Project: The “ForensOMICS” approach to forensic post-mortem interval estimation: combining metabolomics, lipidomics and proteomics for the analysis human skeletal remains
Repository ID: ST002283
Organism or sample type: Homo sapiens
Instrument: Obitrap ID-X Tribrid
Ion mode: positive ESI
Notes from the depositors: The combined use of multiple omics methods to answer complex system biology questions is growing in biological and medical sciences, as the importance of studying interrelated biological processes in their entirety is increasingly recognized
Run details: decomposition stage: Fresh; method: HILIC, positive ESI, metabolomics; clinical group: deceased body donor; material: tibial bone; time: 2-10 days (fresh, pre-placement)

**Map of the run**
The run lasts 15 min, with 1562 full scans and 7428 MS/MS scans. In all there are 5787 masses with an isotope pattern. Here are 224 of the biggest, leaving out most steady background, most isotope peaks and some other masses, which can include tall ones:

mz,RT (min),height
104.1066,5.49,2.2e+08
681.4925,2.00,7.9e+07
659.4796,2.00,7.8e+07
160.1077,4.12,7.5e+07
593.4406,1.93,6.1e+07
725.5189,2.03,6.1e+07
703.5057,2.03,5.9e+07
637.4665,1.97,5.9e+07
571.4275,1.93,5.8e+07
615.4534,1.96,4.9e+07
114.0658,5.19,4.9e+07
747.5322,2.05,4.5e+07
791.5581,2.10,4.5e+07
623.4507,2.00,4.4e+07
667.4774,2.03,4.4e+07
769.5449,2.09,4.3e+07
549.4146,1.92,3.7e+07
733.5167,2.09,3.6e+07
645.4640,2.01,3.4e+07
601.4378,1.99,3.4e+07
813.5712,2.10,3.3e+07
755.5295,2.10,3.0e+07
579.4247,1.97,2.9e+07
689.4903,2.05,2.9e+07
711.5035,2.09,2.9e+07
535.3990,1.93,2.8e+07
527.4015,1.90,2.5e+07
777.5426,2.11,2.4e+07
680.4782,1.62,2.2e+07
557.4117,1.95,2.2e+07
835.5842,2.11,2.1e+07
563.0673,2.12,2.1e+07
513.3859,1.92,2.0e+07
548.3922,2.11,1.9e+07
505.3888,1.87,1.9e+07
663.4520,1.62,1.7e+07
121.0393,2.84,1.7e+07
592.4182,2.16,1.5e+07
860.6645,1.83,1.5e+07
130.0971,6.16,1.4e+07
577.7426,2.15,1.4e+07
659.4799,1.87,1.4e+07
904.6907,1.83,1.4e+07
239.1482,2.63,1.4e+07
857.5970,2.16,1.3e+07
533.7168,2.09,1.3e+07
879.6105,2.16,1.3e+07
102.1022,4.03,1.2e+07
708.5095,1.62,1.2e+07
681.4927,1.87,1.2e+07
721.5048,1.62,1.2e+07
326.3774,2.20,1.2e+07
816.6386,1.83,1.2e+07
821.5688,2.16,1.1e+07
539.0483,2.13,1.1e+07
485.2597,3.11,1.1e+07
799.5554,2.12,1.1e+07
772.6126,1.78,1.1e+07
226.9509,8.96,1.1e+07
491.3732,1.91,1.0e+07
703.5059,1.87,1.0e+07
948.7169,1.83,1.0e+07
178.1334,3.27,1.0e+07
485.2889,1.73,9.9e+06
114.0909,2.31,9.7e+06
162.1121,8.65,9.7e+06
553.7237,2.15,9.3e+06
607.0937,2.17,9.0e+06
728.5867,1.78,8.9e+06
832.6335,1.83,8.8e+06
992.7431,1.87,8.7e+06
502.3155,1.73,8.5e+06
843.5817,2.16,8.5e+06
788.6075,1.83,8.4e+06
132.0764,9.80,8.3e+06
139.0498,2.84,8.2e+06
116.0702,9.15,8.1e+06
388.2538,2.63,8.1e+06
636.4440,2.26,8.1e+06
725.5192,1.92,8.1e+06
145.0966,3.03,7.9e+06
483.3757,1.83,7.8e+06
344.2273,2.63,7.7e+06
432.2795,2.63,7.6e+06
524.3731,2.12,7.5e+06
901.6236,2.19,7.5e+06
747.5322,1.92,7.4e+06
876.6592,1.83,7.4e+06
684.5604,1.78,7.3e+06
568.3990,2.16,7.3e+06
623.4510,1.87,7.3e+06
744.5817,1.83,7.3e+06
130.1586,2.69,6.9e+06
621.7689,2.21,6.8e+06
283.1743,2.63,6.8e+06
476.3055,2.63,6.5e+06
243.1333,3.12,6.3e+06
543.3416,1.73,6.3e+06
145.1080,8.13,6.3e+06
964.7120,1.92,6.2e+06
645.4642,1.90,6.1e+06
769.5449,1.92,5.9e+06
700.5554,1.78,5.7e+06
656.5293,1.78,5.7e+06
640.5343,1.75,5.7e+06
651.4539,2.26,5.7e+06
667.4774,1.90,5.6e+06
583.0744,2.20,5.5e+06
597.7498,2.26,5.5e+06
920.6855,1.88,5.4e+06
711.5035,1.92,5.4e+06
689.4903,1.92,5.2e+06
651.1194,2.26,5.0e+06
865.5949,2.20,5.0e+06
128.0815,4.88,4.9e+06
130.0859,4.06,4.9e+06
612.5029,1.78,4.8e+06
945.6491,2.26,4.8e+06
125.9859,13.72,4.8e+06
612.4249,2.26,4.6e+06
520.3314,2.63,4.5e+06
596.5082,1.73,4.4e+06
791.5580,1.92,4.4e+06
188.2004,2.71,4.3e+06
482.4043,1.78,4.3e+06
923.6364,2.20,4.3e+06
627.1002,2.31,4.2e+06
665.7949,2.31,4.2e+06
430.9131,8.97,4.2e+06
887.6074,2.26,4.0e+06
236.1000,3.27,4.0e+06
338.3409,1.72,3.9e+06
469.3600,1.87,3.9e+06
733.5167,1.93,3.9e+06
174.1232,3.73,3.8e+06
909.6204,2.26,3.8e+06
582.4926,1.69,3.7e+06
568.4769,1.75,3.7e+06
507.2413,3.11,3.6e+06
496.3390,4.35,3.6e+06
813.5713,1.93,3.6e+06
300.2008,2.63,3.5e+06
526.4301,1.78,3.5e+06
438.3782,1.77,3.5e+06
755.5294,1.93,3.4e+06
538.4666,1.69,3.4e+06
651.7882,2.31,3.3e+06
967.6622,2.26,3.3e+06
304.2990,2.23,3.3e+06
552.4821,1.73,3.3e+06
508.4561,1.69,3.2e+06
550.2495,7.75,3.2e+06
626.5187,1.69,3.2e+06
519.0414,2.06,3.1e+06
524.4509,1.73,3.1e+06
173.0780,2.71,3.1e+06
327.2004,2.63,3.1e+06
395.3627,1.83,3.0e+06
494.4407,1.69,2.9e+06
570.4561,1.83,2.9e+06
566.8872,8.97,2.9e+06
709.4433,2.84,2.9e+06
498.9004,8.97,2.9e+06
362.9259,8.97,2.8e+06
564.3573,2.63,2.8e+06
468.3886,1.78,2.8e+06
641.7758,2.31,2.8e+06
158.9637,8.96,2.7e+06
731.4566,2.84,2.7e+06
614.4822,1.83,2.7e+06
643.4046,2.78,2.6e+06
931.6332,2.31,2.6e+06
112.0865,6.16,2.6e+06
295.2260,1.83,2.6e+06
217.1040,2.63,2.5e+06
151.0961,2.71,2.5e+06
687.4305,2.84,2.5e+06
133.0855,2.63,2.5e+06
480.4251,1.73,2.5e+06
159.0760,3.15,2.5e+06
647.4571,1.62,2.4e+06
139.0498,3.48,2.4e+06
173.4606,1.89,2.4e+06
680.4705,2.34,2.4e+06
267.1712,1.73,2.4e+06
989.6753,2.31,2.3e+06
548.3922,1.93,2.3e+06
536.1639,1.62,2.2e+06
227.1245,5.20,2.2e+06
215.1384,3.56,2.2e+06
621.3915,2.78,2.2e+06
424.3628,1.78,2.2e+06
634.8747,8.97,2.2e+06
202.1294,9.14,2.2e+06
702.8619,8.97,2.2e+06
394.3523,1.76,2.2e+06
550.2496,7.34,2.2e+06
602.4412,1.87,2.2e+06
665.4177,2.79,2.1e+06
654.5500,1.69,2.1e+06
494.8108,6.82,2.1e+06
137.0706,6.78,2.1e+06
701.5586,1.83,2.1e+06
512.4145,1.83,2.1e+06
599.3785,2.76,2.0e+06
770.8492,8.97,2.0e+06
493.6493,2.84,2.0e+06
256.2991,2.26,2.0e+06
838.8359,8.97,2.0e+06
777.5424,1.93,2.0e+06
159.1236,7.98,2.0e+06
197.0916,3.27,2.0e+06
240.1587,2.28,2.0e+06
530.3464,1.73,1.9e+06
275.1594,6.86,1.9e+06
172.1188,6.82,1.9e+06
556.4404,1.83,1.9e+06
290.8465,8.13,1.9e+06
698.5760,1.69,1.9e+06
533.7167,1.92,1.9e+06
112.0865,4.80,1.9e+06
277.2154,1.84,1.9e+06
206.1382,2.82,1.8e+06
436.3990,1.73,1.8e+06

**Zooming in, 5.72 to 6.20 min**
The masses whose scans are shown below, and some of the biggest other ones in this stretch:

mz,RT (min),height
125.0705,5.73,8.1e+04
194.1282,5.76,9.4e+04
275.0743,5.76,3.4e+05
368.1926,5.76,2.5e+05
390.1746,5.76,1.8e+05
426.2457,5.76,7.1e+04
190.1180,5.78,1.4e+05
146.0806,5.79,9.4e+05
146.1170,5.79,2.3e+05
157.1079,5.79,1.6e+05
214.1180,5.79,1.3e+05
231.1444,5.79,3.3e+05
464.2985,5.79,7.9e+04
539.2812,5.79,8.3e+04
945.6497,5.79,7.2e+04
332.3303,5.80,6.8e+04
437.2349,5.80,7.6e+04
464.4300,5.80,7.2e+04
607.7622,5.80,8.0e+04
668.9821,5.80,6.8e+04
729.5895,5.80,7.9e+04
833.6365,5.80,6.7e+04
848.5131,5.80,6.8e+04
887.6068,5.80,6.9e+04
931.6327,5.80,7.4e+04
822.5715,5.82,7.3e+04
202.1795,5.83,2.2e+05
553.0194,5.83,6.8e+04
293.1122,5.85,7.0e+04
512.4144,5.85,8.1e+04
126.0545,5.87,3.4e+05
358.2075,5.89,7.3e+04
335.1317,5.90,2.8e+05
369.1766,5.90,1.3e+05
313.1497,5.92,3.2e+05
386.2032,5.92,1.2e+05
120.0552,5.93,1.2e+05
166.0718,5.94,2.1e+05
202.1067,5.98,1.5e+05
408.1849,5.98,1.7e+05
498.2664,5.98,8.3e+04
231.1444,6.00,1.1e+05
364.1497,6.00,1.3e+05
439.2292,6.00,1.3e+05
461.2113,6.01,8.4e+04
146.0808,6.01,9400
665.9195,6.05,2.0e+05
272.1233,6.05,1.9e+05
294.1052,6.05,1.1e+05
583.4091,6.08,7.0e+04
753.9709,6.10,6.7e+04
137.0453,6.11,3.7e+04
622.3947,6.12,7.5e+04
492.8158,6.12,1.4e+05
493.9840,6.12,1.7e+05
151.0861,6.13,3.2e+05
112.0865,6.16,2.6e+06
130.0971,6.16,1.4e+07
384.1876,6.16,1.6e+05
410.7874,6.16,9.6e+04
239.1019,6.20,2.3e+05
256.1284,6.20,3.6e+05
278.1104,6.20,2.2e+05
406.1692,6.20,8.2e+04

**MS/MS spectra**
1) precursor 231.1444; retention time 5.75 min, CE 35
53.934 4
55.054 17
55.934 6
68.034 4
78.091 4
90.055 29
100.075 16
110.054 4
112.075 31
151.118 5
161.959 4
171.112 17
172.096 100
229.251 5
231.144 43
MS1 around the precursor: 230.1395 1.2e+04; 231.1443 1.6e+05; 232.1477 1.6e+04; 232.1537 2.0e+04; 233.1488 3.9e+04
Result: C9H19N4O3+; most likely C9H18N4O3 as [M+H]+. No structure assigned. Estimated probability 0.98. Class: Carboxylic acids and derivatives.
Peaks:
  231.144 precursor
  172.096 C8H14NO3+ (CH5N3 lost)
  171.112 C8H15N2O2+ (CH4N2O lost)
  151.118 C4H15N4O2+ (C5H4O lost)
  112.075 C6H10NO+ (C3H9N3O2 lost)
  100.075 C5H10NO+ (C4H9N3O2 lost)
  90.055 C3H8NO2+ (C6H11N3O lost)
  55.054 C4H7+ (C5H12N4O3 lost)
Possible structures for C9H18N4O3 [M+H]+ (probability):
  COC(=O)CNC(=O)CCCCN=C(N)N (in silico) 0.09
  NC(N)=NCCCCC(=O)NCCC(=O)O (in silico) 0.08
  other 0.83

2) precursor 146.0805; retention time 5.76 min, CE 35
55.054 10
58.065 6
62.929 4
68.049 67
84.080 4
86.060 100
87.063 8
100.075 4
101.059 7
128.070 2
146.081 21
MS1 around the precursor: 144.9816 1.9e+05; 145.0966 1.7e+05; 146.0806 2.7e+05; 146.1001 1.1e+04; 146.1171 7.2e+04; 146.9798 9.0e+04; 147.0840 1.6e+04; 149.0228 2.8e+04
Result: C6H12NO3+; most likely C6H11NO3 as [M+H]+. No structure assigned. Estimated probability 0.99.
Peaks:
  146.081 precursor
  101.059 C5H9O2+ (CH3NO lost)
  100.075 C5H10NO+ (CH2O2 lost)
  86.060 C4H8NO+ (C2H4O2 lost)
  68.049 C4H6N+ (C2H6O3 lost)
  58.065 C3H8N+ (C3H4O3 lost)
  55.054 C4H7+ (C2H5NO3 lost)
Possible structures for C6H11NO3 [M+H]+ (probability):
  COC(=O)C1CC(O)CN1 0.43
  other 0.57

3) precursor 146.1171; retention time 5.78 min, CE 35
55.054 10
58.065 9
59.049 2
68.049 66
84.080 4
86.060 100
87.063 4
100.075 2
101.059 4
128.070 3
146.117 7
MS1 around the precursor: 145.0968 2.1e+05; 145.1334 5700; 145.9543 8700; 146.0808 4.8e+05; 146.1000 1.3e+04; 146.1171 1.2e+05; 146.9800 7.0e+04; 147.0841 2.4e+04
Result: The ion is C7H16NO2+. Estimated probability 1.00.
Peaks:
  146.117 precursor
  86.060 C4H8NO+ (C3H8O lost)
  84.080 C5H10N+ (C2H6O2 lost)
  68.049 C4H6N+
  58.065 C3H8N+ (C4H8O2 lost)
  55.054 C4H7+ (C3H9NO2 lost)

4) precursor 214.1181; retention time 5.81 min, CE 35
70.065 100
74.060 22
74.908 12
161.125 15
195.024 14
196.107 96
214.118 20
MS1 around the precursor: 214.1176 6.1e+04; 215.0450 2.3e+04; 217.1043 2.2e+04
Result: The ion is C9H16N3O3+. Estimated probability 0.99.
Peaks:
  214.118 precursor
  196.107 C9H14N3O2+ (H2O lost)
  74.060 C3H8NO+ (C6H8N2O2 lost)
  70.065 C4H8N+ (C5H8N2O3 lost)

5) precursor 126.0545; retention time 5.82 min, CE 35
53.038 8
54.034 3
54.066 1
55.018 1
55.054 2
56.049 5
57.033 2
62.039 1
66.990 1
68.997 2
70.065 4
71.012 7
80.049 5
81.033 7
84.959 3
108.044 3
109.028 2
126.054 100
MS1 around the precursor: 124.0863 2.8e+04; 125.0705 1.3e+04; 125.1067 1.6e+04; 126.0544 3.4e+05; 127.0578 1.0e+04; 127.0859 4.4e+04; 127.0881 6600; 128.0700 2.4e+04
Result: The ion is C6H8NO2+. Estimated probability 1.00.
Peaks:
  126.054 precursor
  109.028 C6H5O2+ (NH3 lost)
  108.044 C6H6NO+ (H2O lost)
  81.033 C5H5O+ (CH3NO lost)
  80.049 C5H6N+ (CH2O2 lost)
  71.012 C3H3O2+ (C3H5N lost)
  70.065 C4H8N+ (C2O2 lost)
  68.997 C3HO2+ (C3H7N lost)
  57.033 C3H5O+ (C3H3NO lost)
  56.049 C3H6N+ (C3H2O2 lost)
  55.054 C4H7+ (C2HNO2 lost)
  55.018 C3H3O+ (C3H5NO lost)
  54.034 C3H4N+ (C3H4O2 lost)
  53.038 C4H5+ (C2H3NO2 lost)

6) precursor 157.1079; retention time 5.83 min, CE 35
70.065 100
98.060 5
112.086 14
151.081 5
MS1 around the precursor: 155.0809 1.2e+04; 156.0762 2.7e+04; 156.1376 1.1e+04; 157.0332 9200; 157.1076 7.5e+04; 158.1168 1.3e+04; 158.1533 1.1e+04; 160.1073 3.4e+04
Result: The ion is C6H13N4O+. Estimated probability 1.00. Class: Carboxylic acids and derivatives.
Peaks:
  112.086 C5H10N3+ (CH3NO lost)
  98.060 C5H8NO+ (CH5N3 lost)
  70.065 C4H8N+ (C2H5N3O lost)

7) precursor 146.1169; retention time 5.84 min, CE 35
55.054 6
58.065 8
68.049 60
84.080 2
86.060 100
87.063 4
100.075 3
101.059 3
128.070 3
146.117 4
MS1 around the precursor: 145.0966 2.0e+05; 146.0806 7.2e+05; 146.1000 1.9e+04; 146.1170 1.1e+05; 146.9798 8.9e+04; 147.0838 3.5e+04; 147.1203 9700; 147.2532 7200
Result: The ion is C7H16NO2+. Estimated probability 1.00.
Peaks:
  146.117 precursor
  86.060 C4H8NO+ (C3H8O lost)
  68.049 C4H6N+
  58.065 C3H8N+ (C4H8O2 lost)
  55.054 C4H7+ (C3H9NO2 lost)

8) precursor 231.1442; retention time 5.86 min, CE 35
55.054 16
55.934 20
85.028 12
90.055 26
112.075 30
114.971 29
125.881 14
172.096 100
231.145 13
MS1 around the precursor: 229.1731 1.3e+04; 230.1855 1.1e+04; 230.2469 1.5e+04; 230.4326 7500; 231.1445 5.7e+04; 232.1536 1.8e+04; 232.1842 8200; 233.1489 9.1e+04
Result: C9H19N4O3+; most likely C9H18N4O3 as [M+H]+. No structure assigned. Estimated probability 0.94. Class: Carboxylic acids and derivatives.
Peaks:
  231.145 precursor
  172.096 C8H14NO3+ (CH5N3 lost)
  112.075 C6H10NO+ (C3H9N3O2 lost)
  90.055 C3H8NO2+ (C6H11N3O lost)
  85.028 C4H5O2+ (C5H14N4O lost)
  55.054 C4H7+ (C5H12N4O3 lost)
Possible structures for C9H18N4O3 [M+H]+ (probability):
  COC(=O)CNC(=O)CCCCN=C(N)N (in silico) 0.09
  NC(N)=NCCCCC(=O)NCCC(=O)O (in silico) 0.08
  other 0.83

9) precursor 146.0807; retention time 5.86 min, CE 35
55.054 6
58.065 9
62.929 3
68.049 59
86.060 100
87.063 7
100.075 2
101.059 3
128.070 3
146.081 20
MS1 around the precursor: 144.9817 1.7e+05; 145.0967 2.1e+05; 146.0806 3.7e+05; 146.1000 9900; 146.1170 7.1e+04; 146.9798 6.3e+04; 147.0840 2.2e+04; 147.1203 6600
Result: C6H12NO3+; most likely C6H11NO3 as [M+H]+. No structure assigned. Estimated probability 0.99.
Peaks:
  146.081 precursor
  86.060 C4H8NO+ (C2H4O2 lost)
  68.049 C4H6N+ (C2H6O3 lost)
  58.065 C3H8N+ (C3H4O3 lost)
  55.054 C4H7+ (C2H5NO3 lost)
Possible structures for C6H11NO3 [M+H]+ (probability):
  COC(=O)C1CC(O)CN1 0.43
  other 0.57

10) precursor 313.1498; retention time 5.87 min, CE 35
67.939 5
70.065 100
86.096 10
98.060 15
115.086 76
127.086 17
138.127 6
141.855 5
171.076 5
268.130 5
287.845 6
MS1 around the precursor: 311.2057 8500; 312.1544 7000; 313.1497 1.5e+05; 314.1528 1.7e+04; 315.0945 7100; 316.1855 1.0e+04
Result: C13H21N4O5+; most likely C13H20N4O5 as [M+H]+. No structure assigned. Estimated probability 0.91.
Peaks:
  171.076 C7H11N2O3+ (C6H10N2O2 lost)
  138.127 C9H16N+ (C4H5N3O5 lost)
  127.086 C6H11N2O+ (C7H10N2O4 lost)
  115.086 C5H11N2O+ (C8H10N2O4 lost)
  98.060 C5H8NO+
  86.096 C5H12N+
  70.065 C4H8N+

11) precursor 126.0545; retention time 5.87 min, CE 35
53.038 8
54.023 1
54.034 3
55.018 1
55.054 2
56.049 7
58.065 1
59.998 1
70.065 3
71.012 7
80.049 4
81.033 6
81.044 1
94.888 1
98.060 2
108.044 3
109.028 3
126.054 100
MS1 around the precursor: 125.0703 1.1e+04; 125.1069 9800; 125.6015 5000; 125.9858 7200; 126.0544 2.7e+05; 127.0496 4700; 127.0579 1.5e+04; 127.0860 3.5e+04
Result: The ion is C6H8NO2+. Possibly formed in the source. Estimated probability 1.00.
Peaks:
  126.054 precursor
  109.028 C6H5O2+ (NH3 lost)
  108.044 C6H6NO+ (H2O lost)
  98.060 C5H8NO+ (CO lost)
  81.033 C5H5O+ (CH3NO lost)
  80.049 C5H6N+ (CH2O2 lost)
  71.012 C3H3O2+ (C3H5N lost)
  70.065 C4H8N+ (C2O2 lost)
  56.049 C3H6N+ (C3H2O2 lost)
  55.054 C4H7+ (C2HNO2 lost)
  55.018 C3H3O+ (C3H5NO lost)
  54.034 C3H4N+ (C3H4O2 lost)
  53.038 C4H5+ (C2H3NO2 lost)

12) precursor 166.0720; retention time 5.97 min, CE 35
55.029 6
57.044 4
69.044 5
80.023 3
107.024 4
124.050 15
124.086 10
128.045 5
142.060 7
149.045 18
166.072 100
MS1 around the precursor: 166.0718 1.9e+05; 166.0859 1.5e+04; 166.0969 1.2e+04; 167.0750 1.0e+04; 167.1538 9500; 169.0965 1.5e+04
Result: C6H8N5O+; most likely C6H7N5O as [M+H]+. No structure assigned. Estimated probability 0.95.
Peaks:
  166.072 precursor
  149.045 C6H5N4O+ (NH3 lost)
  124.050 C5H6N3O+ (CH2N2 lost)
  107.024 C5H3N2O+ (CH5N3 lost)
  80.023 C3H2N3+ (C3H6N2O lost)
  69.044 C3H5N2+ (C3H3N3O lost)
  57.044 C2H5N2+ (C4H3N3O lost)
  55.029 C2H3N2+ (C4H5N3O lost)
Possible structures for C6H7N5O [M+H]+ (probability):
  7-MeG, Cn1cnc2nc(N)nc(O)c21 0.48
  9-Methylguanine, Cn1cnc2c(O)nc(N)nc21 0.09
  other 0.43

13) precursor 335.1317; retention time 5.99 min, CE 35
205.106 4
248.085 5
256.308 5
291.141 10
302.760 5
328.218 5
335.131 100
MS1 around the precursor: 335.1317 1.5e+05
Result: Elutes with scan 10, and the two masses fit one molecule, C13H20N4O5, as [M+H]+ there and [M+Na]+ here. So this ion is probably C13H20N4NaO5+.

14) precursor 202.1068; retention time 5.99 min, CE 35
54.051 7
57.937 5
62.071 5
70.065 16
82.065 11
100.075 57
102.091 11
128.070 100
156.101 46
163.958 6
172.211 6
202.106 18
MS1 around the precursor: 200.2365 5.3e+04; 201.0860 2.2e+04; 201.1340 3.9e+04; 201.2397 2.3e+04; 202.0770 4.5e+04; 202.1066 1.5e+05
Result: The ion is C9H16NO4+. Estimated probability 1.00. Class: Carboxylic acids and derivatives.
Peaks:
  202.106 precursor
  156.101 C8H14NO2+ (CH2O2 lost)
  128.070 C6H10NO2+ (C3H6O2 lost)
  102.091 C5H12NO+ (C4H4O3 lost)
  100.075 C5H10NO+ (C4H6O3 lost)
  82.065 C5H8N+ (C4H8O4 lost)
  70.065 C4H8N+ (C5H8O4 lost)

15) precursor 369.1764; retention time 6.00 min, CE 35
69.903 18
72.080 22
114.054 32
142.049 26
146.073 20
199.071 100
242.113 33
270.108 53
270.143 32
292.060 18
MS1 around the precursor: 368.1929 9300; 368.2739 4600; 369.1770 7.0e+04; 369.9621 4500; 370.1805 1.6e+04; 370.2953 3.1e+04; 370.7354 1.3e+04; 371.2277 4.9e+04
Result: Tentative composition C26H26P+. Possibly formed in the source. Some main peaks are unassigned, so the spectrum may be mixed.

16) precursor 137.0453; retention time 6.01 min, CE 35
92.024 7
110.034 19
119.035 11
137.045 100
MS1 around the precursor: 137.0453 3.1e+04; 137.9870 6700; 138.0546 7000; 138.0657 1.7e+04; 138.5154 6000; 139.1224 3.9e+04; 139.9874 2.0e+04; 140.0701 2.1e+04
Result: Tentatively Allopurinol, Oc1ncnc2n[nH]cc12 or a related isomer (C5H4N4O, [M+H]+). Estimated probability 0.52.
Peaks:
  137.045 precursor
  119.035 C5H3N4+ (H2O lost)
  110.034 C4H4N3O+ (HCN lost)
  92.024 C4H2N3+ (CH3NO lost)
Possible structures for C5H4N4O [M+H]+ (probability):
  Allopurinol, Oc1ncnc2n[nH]cc12 0.48
  2-amino-1H-imidazole-5-carbonyl cyanide, N#CC(=O)c1cnc(N)[nH]1 0.06
  4-amino-1H-imidazole-5-carbonyl cyanide, N#CC(=O)c1[nH]cnc1N 0.05
  other 0.41

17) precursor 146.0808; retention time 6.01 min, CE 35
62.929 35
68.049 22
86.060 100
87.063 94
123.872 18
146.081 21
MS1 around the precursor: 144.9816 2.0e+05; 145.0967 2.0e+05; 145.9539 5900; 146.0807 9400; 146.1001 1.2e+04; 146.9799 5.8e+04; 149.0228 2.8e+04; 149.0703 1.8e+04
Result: C6H12NO3+; most likely C6H11NO3 as [M+H]+. No structure assigned. Some main peaks are unassigned, so the spectrum may be mixed. The spectrum may be mixed.

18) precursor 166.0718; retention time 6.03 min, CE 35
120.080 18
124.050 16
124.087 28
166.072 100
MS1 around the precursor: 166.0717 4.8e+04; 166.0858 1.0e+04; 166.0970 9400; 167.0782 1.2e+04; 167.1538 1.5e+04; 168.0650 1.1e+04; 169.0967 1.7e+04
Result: The ion is C6H8N5O+. A better scan would help confirm this.

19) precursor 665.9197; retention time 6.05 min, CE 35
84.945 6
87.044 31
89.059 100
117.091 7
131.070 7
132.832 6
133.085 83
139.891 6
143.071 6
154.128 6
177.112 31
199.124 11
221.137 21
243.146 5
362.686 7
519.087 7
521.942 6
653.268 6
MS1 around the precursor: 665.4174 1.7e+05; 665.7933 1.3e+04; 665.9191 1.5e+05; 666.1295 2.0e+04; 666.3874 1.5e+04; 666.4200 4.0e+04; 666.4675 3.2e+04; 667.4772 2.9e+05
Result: No formula scored well. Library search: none. The spectrum may be mixed.

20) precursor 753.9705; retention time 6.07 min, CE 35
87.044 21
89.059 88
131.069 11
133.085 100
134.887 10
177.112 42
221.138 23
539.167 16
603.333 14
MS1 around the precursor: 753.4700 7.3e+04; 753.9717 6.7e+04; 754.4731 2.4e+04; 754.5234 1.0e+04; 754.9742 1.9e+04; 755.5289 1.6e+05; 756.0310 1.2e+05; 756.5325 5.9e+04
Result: No formula scored well. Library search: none. The spectrum may be mixed.

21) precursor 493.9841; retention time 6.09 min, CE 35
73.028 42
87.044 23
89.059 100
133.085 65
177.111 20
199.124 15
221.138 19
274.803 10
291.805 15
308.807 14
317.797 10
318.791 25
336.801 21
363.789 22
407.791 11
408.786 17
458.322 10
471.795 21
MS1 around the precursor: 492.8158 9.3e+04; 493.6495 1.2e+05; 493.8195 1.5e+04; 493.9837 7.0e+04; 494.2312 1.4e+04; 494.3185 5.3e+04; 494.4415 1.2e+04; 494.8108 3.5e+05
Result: No formula scored well. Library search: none. The spectrum may be mixed.

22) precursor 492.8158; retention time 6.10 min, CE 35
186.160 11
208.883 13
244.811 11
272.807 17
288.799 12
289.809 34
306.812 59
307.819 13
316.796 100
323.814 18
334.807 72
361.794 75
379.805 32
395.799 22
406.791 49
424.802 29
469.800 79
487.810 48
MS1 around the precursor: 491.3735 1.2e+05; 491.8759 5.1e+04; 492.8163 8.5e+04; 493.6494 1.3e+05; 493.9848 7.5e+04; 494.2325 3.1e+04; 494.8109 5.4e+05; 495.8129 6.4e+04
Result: Reads as inorganic or metal-containing ion. Estimated probability 0.80.

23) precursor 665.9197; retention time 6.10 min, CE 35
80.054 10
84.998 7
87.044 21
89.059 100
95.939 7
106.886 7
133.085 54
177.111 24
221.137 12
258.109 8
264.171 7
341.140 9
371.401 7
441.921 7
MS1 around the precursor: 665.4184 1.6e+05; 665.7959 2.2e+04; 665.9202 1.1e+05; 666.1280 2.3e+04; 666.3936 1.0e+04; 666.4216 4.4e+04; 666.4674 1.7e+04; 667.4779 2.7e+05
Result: No formula scored well. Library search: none. The spectrum may be mixed.

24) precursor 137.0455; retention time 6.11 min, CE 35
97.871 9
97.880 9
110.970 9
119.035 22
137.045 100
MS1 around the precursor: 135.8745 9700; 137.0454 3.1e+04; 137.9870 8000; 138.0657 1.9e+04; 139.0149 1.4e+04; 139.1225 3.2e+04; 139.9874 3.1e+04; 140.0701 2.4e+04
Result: C5H5N4O+; most likely C5H4N4O as [M+H]+. No structure assigned.

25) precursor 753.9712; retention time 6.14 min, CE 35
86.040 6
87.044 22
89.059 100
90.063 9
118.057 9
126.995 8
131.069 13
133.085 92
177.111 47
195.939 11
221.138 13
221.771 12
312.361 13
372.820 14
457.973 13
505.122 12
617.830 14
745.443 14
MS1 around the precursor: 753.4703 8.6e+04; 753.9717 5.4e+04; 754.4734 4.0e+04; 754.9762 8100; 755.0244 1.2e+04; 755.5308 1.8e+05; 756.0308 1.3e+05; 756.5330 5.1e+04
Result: No formula scored well. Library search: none. The spectrum may be mixed.

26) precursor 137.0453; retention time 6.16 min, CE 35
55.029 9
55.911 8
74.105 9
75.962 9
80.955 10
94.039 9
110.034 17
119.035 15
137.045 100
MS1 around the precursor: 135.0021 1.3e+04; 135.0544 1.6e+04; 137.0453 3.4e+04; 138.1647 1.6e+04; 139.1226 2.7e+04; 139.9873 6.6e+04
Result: [M+H]+ of C5H4N4O; best candidate, uncertain: Hypoxanthine, Oc1ncnc2nc[nH]c12. Estimated probability 0.52.
Peaks:
  137.045 precursor
  119.035 C5H3N4+ (H2O lost)
  110.034 C4H4N3O+ (HCN lost)
  94.039 C4H4N3+ (HNCO lost)
  55.029 C2H3N2+ (C3H2N2O lost)
Possible structures for C5H4N4O [M+H]+ (probability):
  Hypoxanthine, Oc1ncnc2nc[nH]c12 0.52
  Allopurinol, Oc1ncnc2n[nH]cc12 0.11
  2-Hydroxypurine, O=c1ncc2[nH]cnc2[nH]1 0.03
  other 0.34

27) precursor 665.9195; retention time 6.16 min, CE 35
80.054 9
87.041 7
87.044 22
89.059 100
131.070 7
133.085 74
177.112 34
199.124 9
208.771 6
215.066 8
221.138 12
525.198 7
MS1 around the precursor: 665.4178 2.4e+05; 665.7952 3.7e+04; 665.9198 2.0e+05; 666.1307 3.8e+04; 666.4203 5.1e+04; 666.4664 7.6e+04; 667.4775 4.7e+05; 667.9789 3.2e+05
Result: No formula scored well. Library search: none. The spectrum may be mixed.

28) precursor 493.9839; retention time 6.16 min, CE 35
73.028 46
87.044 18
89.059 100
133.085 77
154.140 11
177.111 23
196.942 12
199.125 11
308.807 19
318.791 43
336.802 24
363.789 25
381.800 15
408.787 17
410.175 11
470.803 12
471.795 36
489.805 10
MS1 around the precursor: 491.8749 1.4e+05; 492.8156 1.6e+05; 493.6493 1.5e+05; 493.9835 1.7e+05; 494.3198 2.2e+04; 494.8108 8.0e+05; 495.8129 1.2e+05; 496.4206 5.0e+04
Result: No formula scored well. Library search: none. The spectrum may be mixed.

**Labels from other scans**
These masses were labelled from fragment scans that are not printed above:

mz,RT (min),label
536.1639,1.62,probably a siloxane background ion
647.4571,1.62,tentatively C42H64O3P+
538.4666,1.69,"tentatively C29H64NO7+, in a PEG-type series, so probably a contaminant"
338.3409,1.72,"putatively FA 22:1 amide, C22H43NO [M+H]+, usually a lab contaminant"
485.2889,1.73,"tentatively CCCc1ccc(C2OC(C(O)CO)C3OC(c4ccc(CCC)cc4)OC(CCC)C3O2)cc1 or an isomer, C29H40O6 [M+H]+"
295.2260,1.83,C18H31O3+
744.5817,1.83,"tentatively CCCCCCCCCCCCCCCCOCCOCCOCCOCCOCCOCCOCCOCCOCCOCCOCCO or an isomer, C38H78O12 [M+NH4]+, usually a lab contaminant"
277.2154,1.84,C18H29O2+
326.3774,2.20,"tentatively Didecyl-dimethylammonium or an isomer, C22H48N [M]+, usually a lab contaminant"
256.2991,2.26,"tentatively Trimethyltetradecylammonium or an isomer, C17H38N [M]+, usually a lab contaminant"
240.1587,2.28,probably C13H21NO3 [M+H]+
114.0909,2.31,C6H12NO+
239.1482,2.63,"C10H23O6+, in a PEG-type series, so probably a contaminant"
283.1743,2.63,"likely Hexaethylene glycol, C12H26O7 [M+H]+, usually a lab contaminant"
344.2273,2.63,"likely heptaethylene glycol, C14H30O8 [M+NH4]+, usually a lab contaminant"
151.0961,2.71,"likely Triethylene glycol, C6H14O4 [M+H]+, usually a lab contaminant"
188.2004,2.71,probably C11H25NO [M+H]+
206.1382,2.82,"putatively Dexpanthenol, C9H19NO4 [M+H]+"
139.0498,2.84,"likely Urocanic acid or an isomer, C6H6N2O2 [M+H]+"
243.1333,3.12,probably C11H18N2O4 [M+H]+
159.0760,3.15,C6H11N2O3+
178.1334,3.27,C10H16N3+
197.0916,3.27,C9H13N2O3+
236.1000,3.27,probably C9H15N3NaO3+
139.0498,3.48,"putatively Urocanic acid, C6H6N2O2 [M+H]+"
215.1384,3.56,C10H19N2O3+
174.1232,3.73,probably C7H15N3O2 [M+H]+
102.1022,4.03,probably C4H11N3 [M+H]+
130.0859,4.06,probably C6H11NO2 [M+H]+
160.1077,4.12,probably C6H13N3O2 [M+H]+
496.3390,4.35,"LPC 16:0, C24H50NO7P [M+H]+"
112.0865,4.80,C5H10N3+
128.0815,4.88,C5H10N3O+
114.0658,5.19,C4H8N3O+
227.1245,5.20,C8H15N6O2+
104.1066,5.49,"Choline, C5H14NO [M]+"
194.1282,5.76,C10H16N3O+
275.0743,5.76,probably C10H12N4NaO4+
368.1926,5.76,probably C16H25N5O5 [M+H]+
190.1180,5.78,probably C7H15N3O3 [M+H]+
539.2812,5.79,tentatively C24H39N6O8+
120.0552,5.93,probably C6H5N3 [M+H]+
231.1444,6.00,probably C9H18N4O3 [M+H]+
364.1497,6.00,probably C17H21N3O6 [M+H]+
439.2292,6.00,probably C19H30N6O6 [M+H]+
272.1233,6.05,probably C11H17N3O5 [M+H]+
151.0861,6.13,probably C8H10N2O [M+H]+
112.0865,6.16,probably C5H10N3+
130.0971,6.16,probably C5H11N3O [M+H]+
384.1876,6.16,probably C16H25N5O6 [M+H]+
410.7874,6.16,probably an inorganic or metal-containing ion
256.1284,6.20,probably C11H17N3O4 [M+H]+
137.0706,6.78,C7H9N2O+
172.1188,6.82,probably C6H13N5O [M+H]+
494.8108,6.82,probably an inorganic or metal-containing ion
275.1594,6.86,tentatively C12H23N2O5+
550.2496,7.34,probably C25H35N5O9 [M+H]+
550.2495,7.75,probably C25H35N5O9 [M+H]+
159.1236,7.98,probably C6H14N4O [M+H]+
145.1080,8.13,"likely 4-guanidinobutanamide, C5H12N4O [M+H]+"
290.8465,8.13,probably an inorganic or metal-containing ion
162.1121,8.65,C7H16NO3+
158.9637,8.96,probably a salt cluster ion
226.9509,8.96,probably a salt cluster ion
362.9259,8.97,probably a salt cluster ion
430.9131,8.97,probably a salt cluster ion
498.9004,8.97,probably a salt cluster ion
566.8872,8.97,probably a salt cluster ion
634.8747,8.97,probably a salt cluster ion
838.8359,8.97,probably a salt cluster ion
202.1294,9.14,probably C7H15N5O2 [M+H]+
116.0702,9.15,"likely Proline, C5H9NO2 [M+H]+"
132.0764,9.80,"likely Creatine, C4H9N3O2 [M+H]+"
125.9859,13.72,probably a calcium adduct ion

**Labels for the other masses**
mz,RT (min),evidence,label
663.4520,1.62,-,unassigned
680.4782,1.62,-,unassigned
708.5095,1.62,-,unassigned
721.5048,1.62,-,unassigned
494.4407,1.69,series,"probably an ethoxylated polymer, one of a series with steps of C2H4O"
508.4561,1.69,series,"probably an ethoxylated polymer, one of a series with steps of C2H4O"
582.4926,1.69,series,"probably an ethoxylated polymer, one of a series with steps of C2H4O"
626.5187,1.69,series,"probably an ethoxylated polymer, one of a series with steps of C2H4O"
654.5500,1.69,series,"probably an ethoxylated polymer, one of a series with steps of C2H4O"
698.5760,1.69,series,"probably an ethoxylated polymer, one of a series with steps of C2H4O"
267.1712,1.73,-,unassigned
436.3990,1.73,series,"probably an ethoxylated polymer, one of a series with steps of C2H4O"
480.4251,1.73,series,"probably an ethoxylated polymer, one of a series with steps of C2H4O"
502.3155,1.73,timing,probably [M+NH4]+ of the molecule that gives 485.2889 (C29H40O6)
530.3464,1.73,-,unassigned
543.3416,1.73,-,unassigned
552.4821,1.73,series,"probably an ethoxylated polymer, one of a series with steps of C2H4O"
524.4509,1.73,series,"probably an ethoxylated polymer, one of a series with steps of C2H4O"
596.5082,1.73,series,"probably an ethoxylated polymer, one of a series with steps of C2H4O"
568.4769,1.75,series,"probably an ethoxylated polymer, one of a series with steps of C2H4O"
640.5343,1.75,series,"probably an ethoxylated polymer, one of a series with steps of C2H4O"
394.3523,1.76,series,"probably an ethoxylated polymer, one of a series with steps of C2H4O"
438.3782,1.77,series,"probably an ethoxylated polymer, one of a series with steps of C2H4O"
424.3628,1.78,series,"probably an ethoxylated polymer, one of a series with steps of C2H4O"
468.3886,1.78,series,"probably an ethoxylated polymer, one of a series with steps of C2H4O"
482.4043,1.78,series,"probably an ethoxylated polymer, one of a series with steps of C2H4O"
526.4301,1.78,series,"probably an ethoxylated polymer, one of a series with steps of C2H4O"
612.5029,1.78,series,"probably an ethoxylated polymer, one of a series with steps of C2H4O"
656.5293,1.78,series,"probably an ethoxylated polymer, one of a series with steps of C2H4O"
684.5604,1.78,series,"probably an ethoxylated polymer, one of a series with steps of C2H4O"
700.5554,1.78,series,"probably an ethoxylated polymer, one of a series with steps of C2H4O"
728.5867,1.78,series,"probably an ethoxylated polymer, one of a series with steps of C2H4O"
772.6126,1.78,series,"probably an ethoxylated polymer, one of a series with steps of C2H4O"
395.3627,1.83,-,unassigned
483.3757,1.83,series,"probably an ethoxylated polymer, one of a series with steps of C2H4O"
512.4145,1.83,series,"probably an ethoxylated polymer, one of a series with steps of C2H4O"
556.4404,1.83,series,"probably an ethoxylated polymer, one of a series with steps of C2H4O"
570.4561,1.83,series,"probably an ethoxylated polymer, one of a series with steps of C2H4O"
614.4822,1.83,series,"probably an ethoxylated polymer, one of a series with steps of C2H4O"
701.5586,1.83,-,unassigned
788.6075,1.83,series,"probably an ethoxylated polymer, one of a series with steps of C2H4O"
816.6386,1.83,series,"probably an ethoxylated polymer, one of a series with steps of C2H4O"
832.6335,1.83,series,"probably an ethoxylated polymer, one of a series with steps of C2H4O"
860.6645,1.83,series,"probably an ethoxylated polymer, one of a series with steps of C2H4O"
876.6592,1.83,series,"probably an ethoxylated polymer, one of a series with steps of C2H4O"
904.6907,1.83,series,"probably an ethoxylated polymer, one of a series with steps of C2H4O"
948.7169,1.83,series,"probably an ethoxylated polymer, one of a series with steps of C2H4O"
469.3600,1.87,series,"probably an ethoxylated polymer, one of a series with steps of C2H4O"
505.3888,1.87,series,"probably an ethoxylated polymer, one of a series with steps of C2H4O"
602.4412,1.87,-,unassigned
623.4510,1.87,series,"probably an ethoxylated polymer, one of a series with steps of C2H4O"
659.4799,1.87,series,"probably an ethoxylated polymer, one of a series with steps of C2H4O"
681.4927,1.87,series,"probably an ethoxylated polymer, one of a series with steps of C2H4O"
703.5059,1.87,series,"probably an ethoxylated polymer, one of a series with steps of C2H4O"
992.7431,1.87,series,"probably an ethoxylated polymer, one of a series with steps of C2H4O"
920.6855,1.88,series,"probably an ethoxylated polymer, one of a series with steps of C2H4O"
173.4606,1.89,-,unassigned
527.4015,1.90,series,"probably an ethoxylated polymer, one of a series with steps of C2H4O"
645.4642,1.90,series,"probably an ethoxylated polymer, one of a series with steps of C2H4O"
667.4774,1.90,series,"probably an ethoxylated polymer, one of a series with steps of C2H4O"
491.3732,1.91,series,"probably an ethoxylated polymer, one of a series with steps of C2H4O"
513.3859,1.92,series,"probably an ethoxylated polymer, one of a series with steps of C2H4O"
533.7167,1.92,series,"probably an ethoxylated polymer, one of a series with steps of C2H4O"
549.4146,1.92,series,"probably an ethoxylated polymer, one of a series with steps of C2H4O"
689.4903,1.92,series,"probably an ethoxylated polymer, one of a series with steps of C2H4O"
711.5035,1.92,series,"probably an ethoxylated polymer, one of a series with steps of C2H4O"
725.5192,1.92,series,"probably an ethoxylated polymer, one of a series with steps of C2H4O"
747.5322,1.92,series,"probably an ethoxylated polymer, one of a series with steps of C2H4O"
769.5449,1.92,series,"probably an ethoxylated polymer, one of a series with steps of C2H4O"
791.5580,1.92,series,"probably an ethoxylated polymer, one of a series with steps of C2H4O"
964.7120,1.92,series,"probably an ethoxylated polymer, one of a series with steps of C2H4O"
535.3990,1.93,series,"probably an ethoxylated polymer, one of a series with steps of C2H4O"
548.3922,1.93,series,"probably an ethoxylated polymer, one of a series with steps of C2H4O"
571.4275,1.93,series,"probably an ethoxylated polymer, one of a series with steps of C2H4O"
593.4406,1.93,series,"probably an ethoxylated polymer, one of a series with steps of C2H4O"
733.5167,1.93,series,"probably an ethoxylated polymer, one of a series with steps of C2H4O"
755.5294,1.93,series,"probably an ethoxylated polymer, one of a series with steps of C2H4O"
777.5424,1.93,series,"probably an ethoxylated polymer, one of a series with steps of C2H4O"
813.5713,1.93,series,"probably an ethoxylated polymer, one of a series with steps of C2H4O"
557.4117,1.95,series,"probably an ethoxylated polymer, one of a series with steps of C2H4O"
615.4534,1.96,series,"probably an ethoxylated polymer, one of a series with steps of C2H4O"
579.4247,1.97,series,"probably an ethoxylated polymer, one of a series with steps of C2H4O"
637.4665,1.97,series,"probably an ethoxylated polymer, one of a series with steps of C2H4O"
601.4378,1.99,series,"probably an ethoxylated polymer, one of a series with steps of C2H4O"
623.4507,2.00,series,"probably an ethoxylated polymer, one of a series with steps of C2H4O"
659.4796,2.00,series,"probably an ethoxylated polymer, one of a series with steps of C2H4O"
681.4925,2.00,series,"probably an ethoxylated polymer, one of a series with steps of C2H4O"
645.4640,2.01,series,"probably an ethoxylated polymer, one of a series with steps of C2H4O"
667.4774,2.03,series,"probably an ethoxylated polymer, one of a series with steps of C2H4O"
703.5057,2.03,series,"probably an ethoxylated polymer, one of a series with steps of C2H4O"
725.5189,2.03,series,"probably an ethoxylated polymer, one of a series with steps of C2H4O"
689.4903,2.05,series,"probably an ethoxylated polymer, one of a series with steps of C2H4O"
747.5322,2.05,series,"probably an ethoxylated polymer, one of a series with steps of C2H4O"
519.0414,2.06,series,"probably an ethoxylated polymer, one of a series with steps of C2H4O"
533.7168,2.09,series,"probably an ethoxylated polymer, one of a series with steps of C2H4O"
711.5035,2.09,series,"probably an ethoxylated polymer, one of a series with steps of C2H4O"
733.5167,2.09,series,"probably an ethoxylated polymer, one of a series with steps of C2H4O"
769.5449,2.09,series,"probably an ethoxylated polymer, one of a series with steps of C2H4O"
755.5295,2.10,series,"probably an ethoxylated polymer, one of a series with steps of C2H4O"
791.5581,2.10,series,"probably an ethoxylated polymer, one of a series with steps of C2H4O"
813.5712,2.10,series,"probably an ethoxylated polymer, one of a series with steps of C2H4O"
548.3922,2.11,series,"probably an ethoxylated polymer, one of a series with steps of C2H4O"
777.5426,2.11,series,"probably an ethoxylated polymer, one of a series with steps of C2H4O"
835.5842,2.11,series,"probably an ethoxylated polymer, one of a series with steps of C2H4O"
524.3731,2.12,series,"probably an ethoxylated polymer, one of a series with steps of C2H4O"
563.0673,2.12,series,"probably an ethoxylated polymer, one of a series with steps of C2H4O"
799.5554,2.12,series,"probably an ethoxylated polymer, one of a series with steps of C2H4O"
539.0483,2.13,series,"probably an ethoxylated polymer, one of a series with steps of C2H4O"
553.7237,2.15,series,"probably an ethoxylated polymer, one of a series with steps of C2H4O"
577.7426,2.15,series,"probably an ethoxylated polymer, one of a series with steps of C2H4O"
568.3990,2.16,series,"probably an ethoxylated polymer, one of a series with steps of C2H4O"
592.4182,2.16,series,"probably an ethoxylated polymer, one of a series with steps of C2H4O"
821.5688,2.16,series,"probably an ethoxylated polymer, one of a series with steps of C2H4O"
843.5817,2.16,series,"probably an ethoxylated polymer, one of a series with steps of C2H4O"
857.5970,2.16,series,"probably an ethoxylated polymer, one of a series with steps of C2H4O"
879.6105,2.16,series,"probably an ethoxylated polymer, one of a series with steps of C2H4O"
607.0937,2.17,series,"probably an ethoxylated polymer, one of a series with steps of C2H4O"
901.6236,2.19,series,"probably an ethoxylated polymer, one of a series with steps of C2H4O"
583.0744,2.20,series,"probably an ethoxylated polymer, one of a series with steps of C2H4O"
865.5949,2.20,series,"probably an ethoxylated polymer, one of a series with steps of C2H4O"
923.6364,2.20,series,"probably an ethoxylated polymer, one of a series with steps of C2H4O"
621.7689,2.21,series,"probably an ethoxylated polymer, one of a series with steps of C2H4O"
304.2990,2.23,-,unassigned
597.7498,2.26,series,"probably an ethoxylated polymer, one of a series with steps of C2H4O"
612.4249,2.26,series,"probably an ethoxylated polymer, one of a series with steps of C2H4O"
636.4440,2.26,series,"probably an ethoxylated polymer, one of a series with steps of C2H4O"
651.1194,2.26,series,"probably an ethoxylated polymer, one of a series with steps of C2H4O"
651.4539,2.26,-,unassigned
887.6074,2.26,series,"probably an ethoxylated polymer, one of a series with steps of C2H4O"
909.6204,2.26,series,"probably an ethoxylated polymer, one of a series with steps of C2H4O"
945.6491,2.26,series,"probably an ethoxylated polymer, one of a series with steps of C2H4O"
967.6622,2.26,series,"probably an ethoxylated polymer, one of a series with steps of C2H4O"
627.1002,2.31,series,"probably an ethoxylated polymer, one of a series with steps of C2H4O"
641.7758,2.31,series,"probably an ethoxylated polymer, one of a series with steps of C2H4O"
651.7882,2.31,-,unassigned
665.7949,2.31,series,"probably an ethoxylated polymer, one of a series with steps of C2H4O"
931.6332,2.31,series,"probably an ethoxylated polymer, one of a series with steps of C2H4O"
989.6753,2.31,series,"probably an ethoxylated polymer, one of a series with steps of C2H4O"
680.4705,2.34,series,"probably an ethoxylated polymer, one of a series with steps of C2H4O"
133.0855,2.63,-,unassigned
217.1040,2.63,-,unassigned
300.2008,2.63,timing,"probably [M+NH4]+ of the molecule that gives 283.1743 (likely Hexaethylene glycol), usually a lab contaminant"
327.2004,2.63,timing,"probably [M+H]+ of the molecule that gives 344.2273 (likely heptaethylene glycol), usually a lab contaminant"
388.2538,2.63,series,"probably an ethoxylated polymer, one of a series with steps of C2H4O"
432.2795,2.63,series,"probably an ethoxylated polymer, one of a series with steps of C2H4O"
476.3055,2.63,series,"probably an ethoxylated polymer, one of a series with steps of C2H4O"
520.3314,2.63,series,"probably an ethoxylated polymer, one of a series with steps of C2H4O"
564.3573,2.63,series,"probably an ethoxylated polymer, one of a series with steps of C2H4O"
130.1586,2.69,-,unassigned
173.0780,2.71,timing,"probably [M+Na]+ of the molecule that gives 151.0961 (likely Triethylene glycol), usually a lab contaminant"
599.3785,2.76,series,"probably an ethoxylated polymer, one of a series with steps of C2H4O"
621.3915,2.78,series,"probably an ethoxylated polymer, one of a series with steps of C2H4O"
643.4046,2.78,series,"probably an ethoxylated polymer, one of a series with steps of C2H4O"
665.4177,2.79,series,"probably an ethoxylated polymer, one of a series with steps of C2H4O"
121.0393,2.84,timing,probably [M+H-H2O]+ of the molecule that gives 139.0498 (likely Urocanic acid or an isomer)
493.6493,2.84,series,"probably an ethoxylated polymer, one of a series with steps of C2H4O"
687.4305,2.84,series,"probably an ethoxylated polymer, one of a series with steps of C2H4O"
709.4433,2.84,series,"probably an ethoxylated polymer, one of a series with steps of C2H4O"
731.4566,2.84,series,"probably an ethoxylated polymer, one of a series with steps of C2H4O"
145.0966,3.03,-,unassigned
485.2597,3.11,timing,probably [2M+H]+ of the molecule that gives 243.1333 (C11H18N2O4)
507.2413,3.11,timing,probably [2M+Na]+ of the molecule that gives 243.1333 (C11H18N2O4)
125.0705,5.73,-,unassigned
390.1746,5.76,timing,probably [M+Na]+ of the molecule that gives 368.1926 (C16H25N5O5)
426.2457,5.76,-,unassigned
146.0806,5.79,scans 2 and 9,probably C6H11NO3 [M+H]+
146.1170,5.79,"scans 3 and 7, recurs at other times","C7H16NO2+ (perhaps background, or a peak's tail)"
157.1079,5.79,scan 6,C6H13N4O+
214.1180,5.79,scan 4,C9H16N3O3+
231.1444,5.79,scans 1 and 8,probably C9H18N4O3 [M+H]+
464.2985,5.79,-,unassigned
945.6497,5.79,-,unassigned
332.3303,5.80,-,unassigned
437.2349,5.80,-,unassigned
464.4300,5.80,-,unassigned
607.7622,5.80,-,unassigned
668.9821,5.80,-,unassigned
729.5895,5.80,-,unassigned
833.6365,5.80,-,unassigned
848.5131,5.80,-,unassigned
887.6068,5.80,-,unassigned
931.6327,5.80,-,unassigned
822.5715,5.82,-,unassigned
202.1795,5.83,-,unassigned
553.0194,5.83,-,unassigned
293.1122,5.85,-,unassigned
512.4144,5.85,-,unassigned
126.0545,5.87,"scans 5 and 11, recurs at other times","C6H8NO2+ (perhaps background, or a peak's tail)"
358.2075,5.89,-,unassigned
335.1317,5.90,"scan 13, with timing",probably [M+Na]+ of the molecule that gives 313.1497 (C13H20N4O5)
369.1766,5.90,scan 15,tentatively C26H26P+ (the spectrum may be mixed)
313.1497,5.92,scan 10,probably C13H20N4O5 [M+H]+
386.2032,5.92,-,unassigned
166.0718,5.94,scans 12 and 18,probably C6H7N5O [M+H]+
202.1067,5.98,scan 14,C9H16NO4+
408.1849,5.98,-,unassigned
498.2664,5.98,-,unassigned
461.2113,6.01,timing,probably [M+Na]+ of the molecule that gives 439.2292 (C19H30N6O6)
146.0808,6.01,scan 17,probably C6H11NO3 [M+H]+ (the spectrum may be mixed)
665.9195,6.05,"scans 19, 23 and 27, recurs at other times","unassigned (perhaps background, or a peak's tail)"
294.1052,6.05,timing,probably [M+Na]+ of the molecule that gives 272.1233 (C11H17N3O5)
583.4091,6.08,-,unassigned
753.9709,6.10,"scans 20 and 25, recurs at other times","unassigned (perhaps background, or a peak's tail)"
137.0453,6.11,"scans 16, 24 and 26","tentatively Allopurinol or an isomer, C5H4N4O [M+H]+"
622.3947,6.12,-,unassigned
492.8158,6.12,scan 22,probably an inorganic or metal-containing ion
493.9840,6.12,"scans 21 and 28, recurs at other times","unassigned (perhaps background, or a peak's tail)"
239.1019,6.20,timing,probably [M+H-NH3]+ of the molecule that gives 256.1284 (C11H17N3O4)
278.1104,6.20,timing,probably [M+Na]+ of the molecule that gives 256.1284 (C11H17N3O4)
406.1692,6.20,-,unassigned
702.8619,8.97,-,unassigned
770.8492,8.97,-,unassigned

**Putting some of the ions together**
- At 1.73 min, 2 masses probably come from one molecule, tentatively CCCc1ccc(C2OC(C(O)CO)C3OC(c4ccc(CCC)cc4)OC(CCC)C3O2)cc1 or an isomer (C29H40O6): 485.2889 [M+H]+ and 502.3155 [M+NH4]+.
- At 2.63 min, 2 masses probably come from one molecule, likely heptaethylene glycol (C14H30O8), usually a lab contaminant: 344.2273 [M+NH4]+ and 327.2004 [M+H]+.
- At 2.63 min, 2 masses probably come from one molecule, likely Hexaethylene glycol (C12H26O7), usually a lab contaminant: 283.1743 [M+H]+ and 300.2008 [M+NH4]+.
- At 2.71 min, 2 masses probably come from one molecule, likely Triethylene glycol (C6H14O4), usually a lab contaminant: 151.0961 [M+H]+ and 173.0780 [M+Na]+.
- At 2.84 min, 2 masses probably come from one molecule, likely Urocanic acid or an isomer (C6H6N2O2): 139.0498 [M+H]+ and 121.0393 [M+H-H2O]+.
- At 3.12 min, 3 masses probably come from one molecule, C11H18N2O4: 243.1333 [M+H]+, 485.2597 [2M+H]+ and 507.2413 [2M+Na]+.
- At 5.76 min, 2 masses probably come from one molecule, C16H25N5O5: 368.1926 [M+H]+ and 390.1746 [M+Na]+.
- At 5.92 min, 2 masses probably come from one molecule, C13H20N4O5: 313.1497 [M+H]+ and 335.1317 [M+Na]+.
- At 6.00 min, 2 masses probably come from one molecule, C19H30N6O6: 439.2292 [M+H]+ and 461.2113 [M+Na]+.
- At 6.05 min, 2 masses probably come from one molecule, C11H17N3O5: 272.1233 [M+H]+ and 294.1052 [M+Na]+.
- At 6.20 min, 3 masses probably come from one molecule, C11H17N3O4: 256.1284 [M+H]+, 278.1104 [M+Na]+ and 239.1019 [M+H-NH3]+.